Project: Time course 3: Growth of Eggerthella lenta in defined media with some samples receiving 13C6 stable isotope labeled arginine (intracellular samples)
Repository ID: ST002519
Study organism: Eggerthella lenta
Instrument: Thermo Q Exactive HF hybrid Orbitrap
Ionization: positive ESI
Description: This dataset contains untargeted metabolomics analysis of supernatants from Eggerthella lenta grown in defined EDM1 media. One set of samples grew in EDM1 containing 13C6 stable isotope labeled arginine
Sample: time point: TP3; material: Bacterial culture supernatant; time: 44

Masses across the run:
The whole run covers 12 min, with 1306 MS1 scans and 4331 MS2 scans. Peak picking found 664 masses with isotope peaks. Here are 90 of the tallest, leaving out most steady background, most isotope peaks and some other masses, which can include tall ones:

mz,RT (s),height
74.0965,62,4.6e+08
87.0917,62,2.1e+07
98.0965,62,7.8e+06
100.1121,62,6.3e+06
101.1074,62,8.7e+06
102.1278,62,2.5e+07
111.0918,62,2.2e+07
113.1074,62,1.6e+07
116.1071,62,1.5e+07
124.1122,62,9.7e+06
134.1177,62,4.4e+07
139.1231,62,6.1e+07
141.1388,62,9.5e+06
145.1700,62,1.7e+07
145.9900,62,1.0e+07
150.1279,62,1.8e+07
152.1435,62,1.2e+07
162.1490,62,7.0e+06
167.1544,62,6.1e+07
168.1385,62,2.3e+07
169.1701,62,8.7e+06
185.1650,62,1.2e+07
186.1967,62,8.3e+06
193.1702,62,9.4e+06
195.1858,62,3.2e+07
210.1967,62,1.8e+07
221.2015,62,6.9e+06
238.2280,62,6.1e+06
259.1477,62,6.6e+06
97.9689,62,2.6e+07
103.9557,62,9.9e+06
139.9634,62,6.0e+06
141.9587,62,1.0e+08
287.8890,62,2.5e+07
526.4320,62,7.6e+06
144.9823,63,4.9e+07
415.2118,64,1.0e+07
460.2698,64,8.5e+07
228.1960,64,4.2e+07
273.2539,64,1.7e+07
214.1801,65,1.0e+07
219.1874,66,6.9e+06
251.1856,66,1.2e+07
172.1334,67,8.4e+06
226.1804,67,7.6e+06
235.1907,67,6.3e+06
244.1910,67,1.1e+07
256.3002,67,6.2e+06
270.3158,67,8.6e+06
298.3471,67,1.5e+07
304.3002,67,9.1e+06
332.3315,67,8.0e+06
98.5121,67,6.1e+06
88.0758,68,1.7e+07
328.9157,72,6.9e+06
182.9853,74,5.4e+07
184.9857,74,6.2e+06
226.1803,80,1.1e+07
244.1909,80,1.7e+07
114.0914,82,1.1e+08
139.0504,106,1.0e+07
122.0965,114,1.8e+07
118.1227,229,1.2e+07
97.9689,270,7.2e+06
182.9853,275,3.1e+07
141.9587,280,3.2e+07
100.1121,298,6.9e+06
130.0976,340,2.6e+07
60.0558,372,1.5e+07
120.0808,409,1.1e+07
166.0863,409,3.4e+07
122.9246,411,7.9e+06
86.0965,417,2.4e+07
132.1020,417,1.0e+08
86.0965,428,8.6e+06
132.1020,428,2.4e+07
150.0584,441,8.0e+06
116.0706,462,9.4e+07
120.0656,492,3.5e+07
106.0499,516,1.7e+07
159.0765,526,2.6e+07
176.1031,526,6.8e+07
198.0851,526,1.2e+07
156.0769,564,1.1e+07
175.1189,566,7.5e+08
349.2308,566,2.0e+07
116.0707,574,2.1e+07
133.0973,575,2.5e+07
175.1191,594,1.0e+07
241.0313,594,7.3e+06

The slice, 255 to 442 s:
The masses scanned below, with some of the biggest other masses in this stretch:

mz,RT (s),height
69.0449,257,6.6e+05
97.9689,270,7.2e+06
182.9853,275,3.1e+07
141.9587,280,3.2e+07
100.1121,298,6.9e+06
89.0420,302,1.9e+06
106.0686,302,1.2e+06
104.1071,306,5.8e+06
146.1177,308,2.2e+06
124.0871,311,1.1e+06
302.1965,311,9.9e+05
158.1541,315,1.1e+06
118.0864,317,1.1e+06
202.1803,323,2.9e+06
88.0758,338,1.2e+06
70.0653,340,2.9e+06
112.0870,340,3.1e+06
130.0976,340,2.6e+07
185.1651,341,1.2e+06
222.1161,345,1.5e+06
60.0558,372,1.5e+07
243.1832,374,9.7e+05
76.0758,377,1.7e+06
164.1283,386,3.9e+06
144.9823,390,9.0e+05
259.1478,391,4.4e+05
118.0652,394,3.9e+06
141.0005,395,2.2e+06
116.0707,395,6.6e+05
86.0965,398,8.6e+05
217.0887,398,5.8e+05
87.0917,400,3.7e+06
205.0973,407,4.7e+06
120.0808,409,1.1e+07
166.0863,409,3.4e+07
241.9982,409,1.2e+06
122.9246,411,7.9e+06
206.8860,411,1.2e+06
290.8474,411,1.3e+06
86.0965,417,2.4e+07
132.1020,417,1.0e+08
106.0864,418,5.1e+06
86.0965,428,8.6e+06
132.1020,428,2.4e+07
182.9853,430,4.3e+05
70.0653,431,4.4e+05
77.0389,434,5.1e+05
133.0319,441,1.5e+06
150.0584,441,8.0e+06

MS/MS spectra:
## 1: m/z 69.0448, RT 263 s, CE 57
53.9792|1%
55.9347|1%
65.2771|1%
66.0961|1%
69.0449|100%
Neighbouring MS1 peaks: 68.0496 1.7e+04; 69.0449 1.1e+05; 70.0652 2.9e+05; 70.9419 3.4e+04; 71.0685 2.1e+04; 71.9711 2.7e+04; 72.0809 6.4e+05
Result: Tentative composition C3H5N2+.

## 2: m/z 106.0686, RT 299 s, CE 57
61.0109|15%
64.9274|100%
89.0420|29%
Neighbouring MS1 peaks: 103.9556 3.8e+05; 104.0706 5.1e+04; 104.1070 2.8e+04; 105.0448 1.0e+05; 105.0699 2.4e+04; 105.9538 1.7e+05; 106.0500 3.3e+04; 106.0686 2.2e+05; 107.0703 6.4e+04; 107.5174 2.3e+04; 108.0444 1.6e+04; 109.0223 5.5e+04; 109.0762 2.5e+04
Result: Precursor loses NH3 to 89.0420, C2H7N to 61.0109. Formula: undetermined. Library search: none.

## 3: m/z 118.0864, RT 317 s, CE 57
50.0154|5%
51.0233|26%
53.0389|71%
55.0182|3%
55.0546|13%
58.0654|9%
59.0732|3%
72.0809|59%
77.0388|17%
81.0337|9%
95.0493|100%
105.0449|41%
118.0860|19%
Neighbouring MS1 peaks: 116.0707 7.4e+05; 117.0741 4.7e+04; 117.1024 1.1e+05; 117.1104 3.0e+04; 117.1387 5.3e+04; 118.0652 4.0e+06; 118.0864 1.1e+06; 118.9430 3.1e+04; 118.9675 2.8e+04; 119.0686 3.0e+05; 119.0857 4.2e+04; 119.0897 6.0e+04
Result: Ion formula C5H12NO2+; adduct and structure open. Estimated probability 1.00. Class: Carboxylic acids and derivatives. The spectrum may be mixed.
Annotated peaks: m/z 51.0233 C4H3+; m/z 53.0389 C4H5+; m/z 55.0546 C4H7+ (loss of CH5NO2); m/z 58.0654 C3H8N+ (loss of C2H4O2); m/z 72.0809 C4H10N+ (loss of CH2O2); m/z 118.0860 precursor

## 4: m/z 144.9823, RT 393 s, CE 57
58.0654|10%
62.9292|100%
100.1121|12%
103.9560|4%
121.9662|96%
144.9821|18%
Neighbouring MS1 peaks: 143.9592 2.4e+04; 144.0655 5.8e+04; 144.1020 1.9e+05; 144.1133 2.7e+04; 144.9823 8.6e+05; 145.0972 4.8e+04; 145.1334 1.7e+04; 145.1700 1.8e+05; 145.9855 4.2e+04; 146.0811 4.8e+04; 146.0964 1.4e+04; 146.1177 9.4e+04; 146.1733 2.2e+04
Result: Reads as inorganic or metal-containing ion. Estimated probability 0.80.

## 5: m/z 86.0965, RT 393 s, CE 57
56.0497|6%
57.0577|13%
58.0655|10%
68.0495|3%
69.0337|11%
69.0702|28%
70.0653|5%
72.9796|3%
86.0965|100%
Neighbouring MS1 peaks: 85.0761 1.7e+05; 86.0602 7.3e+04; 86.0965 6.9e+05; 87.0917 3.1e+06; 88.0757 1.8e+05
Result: Likely formula C5H11N ([M+H]+, ion C5H12N+). Estimated probability 0.78.
Annotated peaks: m/z 56.0497 C3H6N+ (loss of C2H6); m/z 58.0655 C3H8N+ (loss of C2H4); m/z 69.0702 C5H9+ (loss of NH3); m/z 70.0653 C4H8N+ (loss of CH4); m/z 86.0965 precursor
Chance of each structure for C5H11N [M+H]+: 7% pentan-2-imine, CCCC(C)=N; 7% Piperidine, C1CCNCC1; 86% none of these

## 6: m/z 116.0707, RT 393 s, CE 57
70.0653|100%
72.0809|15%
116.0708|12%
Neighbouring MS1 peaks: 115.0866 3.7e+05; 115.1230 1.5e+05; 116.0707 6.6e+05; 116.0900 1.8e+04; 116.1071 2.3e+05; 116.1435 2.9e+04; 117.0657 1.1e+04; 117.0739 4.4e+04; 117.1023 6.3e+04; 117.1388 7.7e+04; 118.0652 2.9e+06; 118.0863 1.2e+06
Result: [M+H]+ of C5H9NO2, probably Proline, O=C(O)C1CCCN1. Estimated probability 0.78. Class: Carboxylic acids and derivatives.
Annotated peaks: m/z 70.0653 C4H8N+ pyrrolinium (proline/pyrrolidine immonium); m/z 72.0809 C4H10N+ (loss of CO2); m/z 116.0708 precursor
Chance of each structure for C5H9NO2 [M+H]+: 78% Proline, O=C(O)C1CCCN1; 22% none of these

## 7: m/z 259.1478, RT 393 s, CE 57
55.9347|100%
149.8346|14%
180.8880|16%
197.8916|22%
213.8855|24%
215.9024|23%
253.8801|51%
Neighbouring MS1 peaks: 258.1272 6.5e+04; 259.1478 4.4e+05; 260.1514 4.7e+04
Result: Reads as inorganic or metal-containing ion. Estimated probability 0.80.

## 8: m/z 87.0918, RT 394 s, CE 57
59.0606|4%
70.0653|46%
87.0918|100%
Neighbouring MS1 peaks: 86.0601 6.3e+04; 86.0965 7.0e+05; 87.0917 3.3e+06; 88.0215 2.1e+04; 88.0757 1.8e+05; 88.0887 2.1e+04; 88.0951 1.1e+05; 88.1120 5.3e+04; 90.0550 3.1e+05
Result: Likely formula C4H10N2 ([M+H]+, ion C4H11N2+). Estimated probability 0.85.
Annotated peaks: m/z 59.0606 C2H7N2+ (loss of C2H4); m/z 70.0653 C4H8N+ (loss of NH3); m/z 87.0918 precursor

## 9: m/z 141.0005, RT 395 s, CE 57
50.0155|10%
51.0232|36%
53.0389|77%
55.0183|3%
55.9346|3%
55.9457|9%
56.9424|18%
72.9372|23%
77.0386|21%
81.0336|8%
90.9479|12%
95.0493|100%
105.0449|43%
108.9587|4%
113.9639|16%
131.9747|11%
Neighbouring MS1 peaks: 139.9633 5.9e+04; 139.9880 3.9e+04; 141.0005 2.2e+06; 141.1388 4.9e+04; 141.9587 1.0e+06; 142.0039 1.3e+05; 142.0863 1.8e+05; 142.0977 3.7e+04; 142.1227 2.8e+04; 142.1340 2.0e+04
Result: Ion formula C6H5O2S+; adduct and structure open. Much of the strong signal is not assigned to this ion.

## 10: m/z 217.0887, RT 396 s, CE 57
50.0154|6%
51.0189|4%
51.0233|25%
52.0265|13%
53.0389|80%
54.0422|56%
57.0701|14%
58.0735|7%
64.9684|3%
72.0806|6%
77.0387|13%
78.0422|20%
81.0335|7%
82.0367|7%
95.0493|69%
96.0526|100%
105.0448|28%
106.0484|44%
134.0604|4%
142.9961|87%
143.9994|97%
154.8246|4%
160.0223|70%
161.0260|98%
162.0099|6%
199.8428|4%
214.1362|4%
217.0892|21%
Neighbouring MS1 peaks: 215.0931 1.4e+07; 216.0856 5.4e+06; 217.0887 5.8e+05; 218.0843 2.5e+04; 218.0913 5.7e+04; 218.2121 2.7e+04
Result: Reads as magnesium adduct ion (MgC4H16N3O4Na+). Estimated probability 0.55.

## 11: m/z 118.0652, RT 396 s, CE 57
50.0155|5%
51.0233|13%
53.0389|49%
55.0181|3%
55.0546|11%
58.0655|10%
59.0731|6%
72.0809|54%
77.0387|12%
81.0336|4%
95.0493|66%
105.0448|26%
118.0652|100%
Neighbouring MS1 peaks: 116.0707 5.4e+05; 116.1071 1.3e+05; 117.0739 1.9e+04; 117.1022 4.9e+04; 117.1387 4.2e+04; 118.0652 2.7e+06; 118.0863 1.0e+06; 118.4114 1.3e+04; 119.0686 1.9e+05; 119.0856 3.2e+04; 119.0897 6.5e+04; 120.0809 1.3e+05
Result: Ion formula C8H8N+; adduct and structure open.

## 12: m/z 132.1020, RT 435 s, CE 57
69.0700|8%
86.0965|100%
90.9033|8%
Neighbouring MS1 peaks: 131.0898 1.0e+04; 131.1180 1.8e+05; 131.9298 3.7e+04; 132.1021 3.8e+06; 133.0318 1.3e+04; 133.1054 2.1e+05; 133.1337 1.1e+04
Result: Likely formula C6H13NO2 ([M+H]+, ion C6H14NO2+). Estimated probability 0.83. Class: Carboxylic acids and derivatives.
Annotated peaks: m/z 69.0700 C5H9+ (loss of CH5NO2); m/z 86.0965 C5H12N+ (loss of CH2O2)
Chance of each structure for C6H13NO2 [M+H]+: 29% Leucine, CC(C)CC(N)C(=O)O; 6% Isoleucine, CCC(C)C(N)C(=O)O; 65% none of these

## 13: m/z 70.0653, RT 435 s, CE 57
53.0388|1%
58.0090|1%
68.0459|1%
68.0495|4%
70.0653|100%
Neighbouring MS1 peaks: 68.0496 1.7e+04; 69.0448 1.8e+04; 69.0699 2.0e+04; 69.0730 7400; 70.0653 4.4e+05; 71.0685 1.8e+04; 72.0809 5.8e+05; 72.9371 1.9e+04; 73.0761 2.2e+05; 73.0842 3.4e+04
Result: Tentative composition C4H8N+.

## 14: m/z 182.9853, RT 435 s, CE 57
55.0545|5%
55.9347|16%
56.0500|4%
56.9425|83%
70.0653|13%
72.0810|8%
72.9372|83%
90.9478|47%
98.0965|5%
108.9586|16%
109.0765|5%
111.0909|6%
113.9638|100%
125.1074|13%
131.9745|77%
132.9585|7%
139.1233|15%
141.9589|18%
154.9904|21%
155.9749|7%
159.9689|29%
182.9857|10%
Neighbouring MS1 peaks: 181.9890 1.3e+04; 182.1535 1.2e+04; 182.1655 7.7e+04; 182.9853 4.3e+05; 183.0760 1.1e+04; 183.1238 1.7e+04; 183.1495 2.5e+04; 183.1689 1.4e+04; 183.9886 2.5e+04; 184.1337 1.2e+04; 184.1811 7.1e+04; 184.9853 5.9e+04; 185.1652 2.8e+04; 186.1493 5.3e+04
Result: Reads as inorganic or metal-containing ion. Estimated probability 0.80.

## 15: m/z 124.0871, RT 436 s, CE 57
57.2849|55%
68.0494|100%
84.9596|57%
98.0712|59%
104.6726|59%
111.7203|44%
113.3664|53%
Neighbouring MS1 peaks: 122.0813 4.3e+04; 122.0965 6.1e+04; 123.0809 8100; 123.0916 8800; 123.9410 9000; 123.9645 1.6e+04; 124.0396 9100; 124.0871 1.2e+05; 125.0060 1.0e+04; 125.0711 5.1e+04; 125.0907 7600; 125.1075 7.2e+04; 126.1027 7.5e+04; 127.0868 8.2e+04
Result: Ion formula C6H10N3+; adduct and structure open. Much of the strong signal is not assigned to this ion.

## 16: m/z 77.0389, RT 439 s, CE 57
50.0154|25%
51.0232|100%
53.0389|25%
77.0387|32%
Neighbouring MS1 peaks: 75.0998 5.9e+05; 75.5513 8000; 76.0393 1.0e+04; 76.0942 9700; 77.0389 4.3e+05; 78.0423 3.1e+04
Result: Tentative composition C6H5+. May be an in-source fragment. Estimated probability 0.67.
Annotated peaks: m/z 50.0154 C4H2+•; m/z 51.0232 C4H3+ (loss of C2H2); m/z 77.0387 precursor

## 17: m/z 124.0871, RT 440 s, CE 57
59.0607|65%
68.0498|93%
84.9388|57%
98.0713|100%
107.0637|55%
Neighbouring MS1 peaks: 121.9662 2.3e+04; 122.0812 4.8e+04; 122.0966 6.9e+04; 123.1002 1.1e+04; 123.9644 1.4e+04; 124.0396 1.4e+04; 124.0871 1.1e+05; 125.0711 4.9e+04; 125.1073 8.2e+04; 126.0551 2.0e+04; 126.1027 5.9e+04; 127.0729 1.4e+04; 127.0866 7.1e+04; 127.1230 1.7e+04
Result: Likely formula C6H9N3 ([M+H]+, ion C6H10N3+). Estimated probability 0.77.
Annotated peaks: m/z 59.0607 C2H7N2+ (loss of C4H3N); m/z 68.0498 C4H6N+ (loss of C2H4N2); m/z 98.0713 C4H8N3+ (loss of C2H2)
Chance of each structure for C6H9N3 [M+H]+: 26% benzene-1,3,5-triamine, Nc1cc(N)cc(N)c1; 5% 7-methyl-6H-1,4-diazepin-2-amine, CC1=NC(N)=CN=CC1; 4% benzene-1,2,4-triamine, Nc1ccc(N)c(N)c1; 65% none of these

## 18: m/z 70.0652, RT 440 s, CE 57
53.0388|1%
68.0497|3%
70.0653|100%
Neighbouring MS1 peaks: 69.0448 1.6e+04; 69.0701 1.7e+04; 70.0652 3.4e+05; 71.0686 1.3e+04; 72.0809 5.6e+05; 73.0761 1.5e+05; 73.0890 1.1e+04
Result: Ion formula C4H8N+; adduct and structure open.

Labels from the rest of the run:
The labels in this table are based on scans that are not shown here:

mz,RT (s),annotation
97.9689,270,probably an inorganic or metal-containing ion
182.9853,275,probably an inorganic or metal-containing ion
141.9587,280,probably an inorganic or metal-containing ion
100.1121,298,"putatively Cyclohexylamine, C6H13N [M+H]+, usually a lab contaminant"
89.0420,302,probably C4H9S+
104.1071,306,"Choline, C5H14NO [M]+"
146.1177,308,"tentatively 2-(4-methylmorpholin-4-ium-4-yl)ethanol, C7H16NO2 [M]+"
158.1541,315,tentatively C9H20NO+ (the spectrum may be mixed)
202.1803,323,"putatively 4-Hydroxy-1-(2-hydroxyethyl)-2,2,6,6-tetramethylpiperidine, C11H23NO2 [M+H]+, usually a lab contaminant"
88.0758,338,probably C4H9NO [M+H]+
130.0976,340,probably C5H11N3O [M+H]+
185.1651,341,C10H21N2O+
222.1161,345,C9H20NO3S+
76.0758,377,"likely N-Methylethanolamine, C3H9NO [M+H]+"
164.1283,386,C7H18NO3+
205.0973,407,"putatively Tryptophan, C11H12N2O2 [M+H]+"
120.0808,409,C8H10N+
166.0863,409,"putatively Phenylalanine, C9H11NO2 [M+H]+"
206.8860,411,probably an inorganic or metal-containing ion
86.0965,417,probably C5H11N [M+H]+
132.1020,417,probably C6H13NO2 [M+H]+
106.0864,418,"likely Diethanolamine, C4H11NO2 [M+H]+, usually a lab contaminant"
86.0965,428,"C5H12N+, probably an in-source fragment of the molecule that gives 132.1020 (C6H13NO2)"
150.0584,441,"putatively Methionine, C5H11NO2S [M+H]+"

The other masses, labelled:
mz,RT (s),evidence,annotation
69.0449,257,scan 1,tentatively C3H5N2+
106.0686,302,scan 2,no label
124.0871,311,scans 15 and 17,probably C6H9N3 [M+H]+
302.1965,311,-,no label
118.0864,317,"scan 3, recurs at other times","C5H12NO2+ (the spectrum may be mixed) (perhaps background, or a peak's tail)"
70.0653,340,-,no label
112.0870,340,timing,probably [M+H-H2O]+ of the molecule that gives 130.0976 (C5H11N3O)
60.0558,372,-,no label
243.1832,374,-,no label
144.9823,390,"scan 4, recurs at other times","probably an inorganic or metal-containing ion (perhaps background, or a peak's tail)"
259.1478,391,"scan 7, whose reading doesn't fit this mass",no label
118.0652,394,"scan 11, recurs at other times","probably C8H8N+ (perhaps background, or a peak's tail)"
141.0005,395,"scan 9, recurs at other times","probably C6H5O2S+ (the spectrum may be mixed) (perhaps background, or a peak's tail)"
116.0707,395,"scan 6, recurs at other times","likely Proline, C5H9NO2 [M+H]+ (perhaps background, or a peak's tail)"
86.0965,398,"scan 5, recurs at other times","probably C5H11N [M+H]+ (perhaps background, or a peak's tail)"
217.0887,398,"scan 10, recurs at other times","probably a magnesium adduct ion (perhaps background, or a peak's tail)"
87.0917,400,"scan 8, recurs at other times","probably C4H10N2 [M+H]+ (perhaps background, or a peak's tail)"
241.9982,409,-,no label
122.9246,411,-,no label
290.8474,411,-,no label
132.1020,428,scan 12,probably C6H13NO2 [M+H]+
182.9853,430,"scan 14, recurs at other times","probably an inorganic or metal-containing ion (perhaps background, or a peak's tail)"
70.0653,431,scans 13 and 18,tentatively C4H8N+
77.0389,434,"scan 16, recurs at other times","tentatively C6H5+ (perhaps background, or a peak's tail)"
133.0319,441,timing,probably [M+H-NH3]+ of the molecule that gives 150.0584 (putatively Methionine)

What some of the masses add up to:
- At 340 s, 2 masses probably come from one molecule, C5H11N3O: 130.0976 [M+H]+ and 112.0870 [M+H-H2O]+.
- At 428 s, 2 masses probably come from one molecule, C6H13NO2: 132.1020 [M+H]+ and 86.0965 fragment.
- At 441 s, 2 masses probably come from one molecule, putatively Methionine (C5H11NO2S): 150.0584 [M+H]+ and 133.0319 [M+H-NH3]+.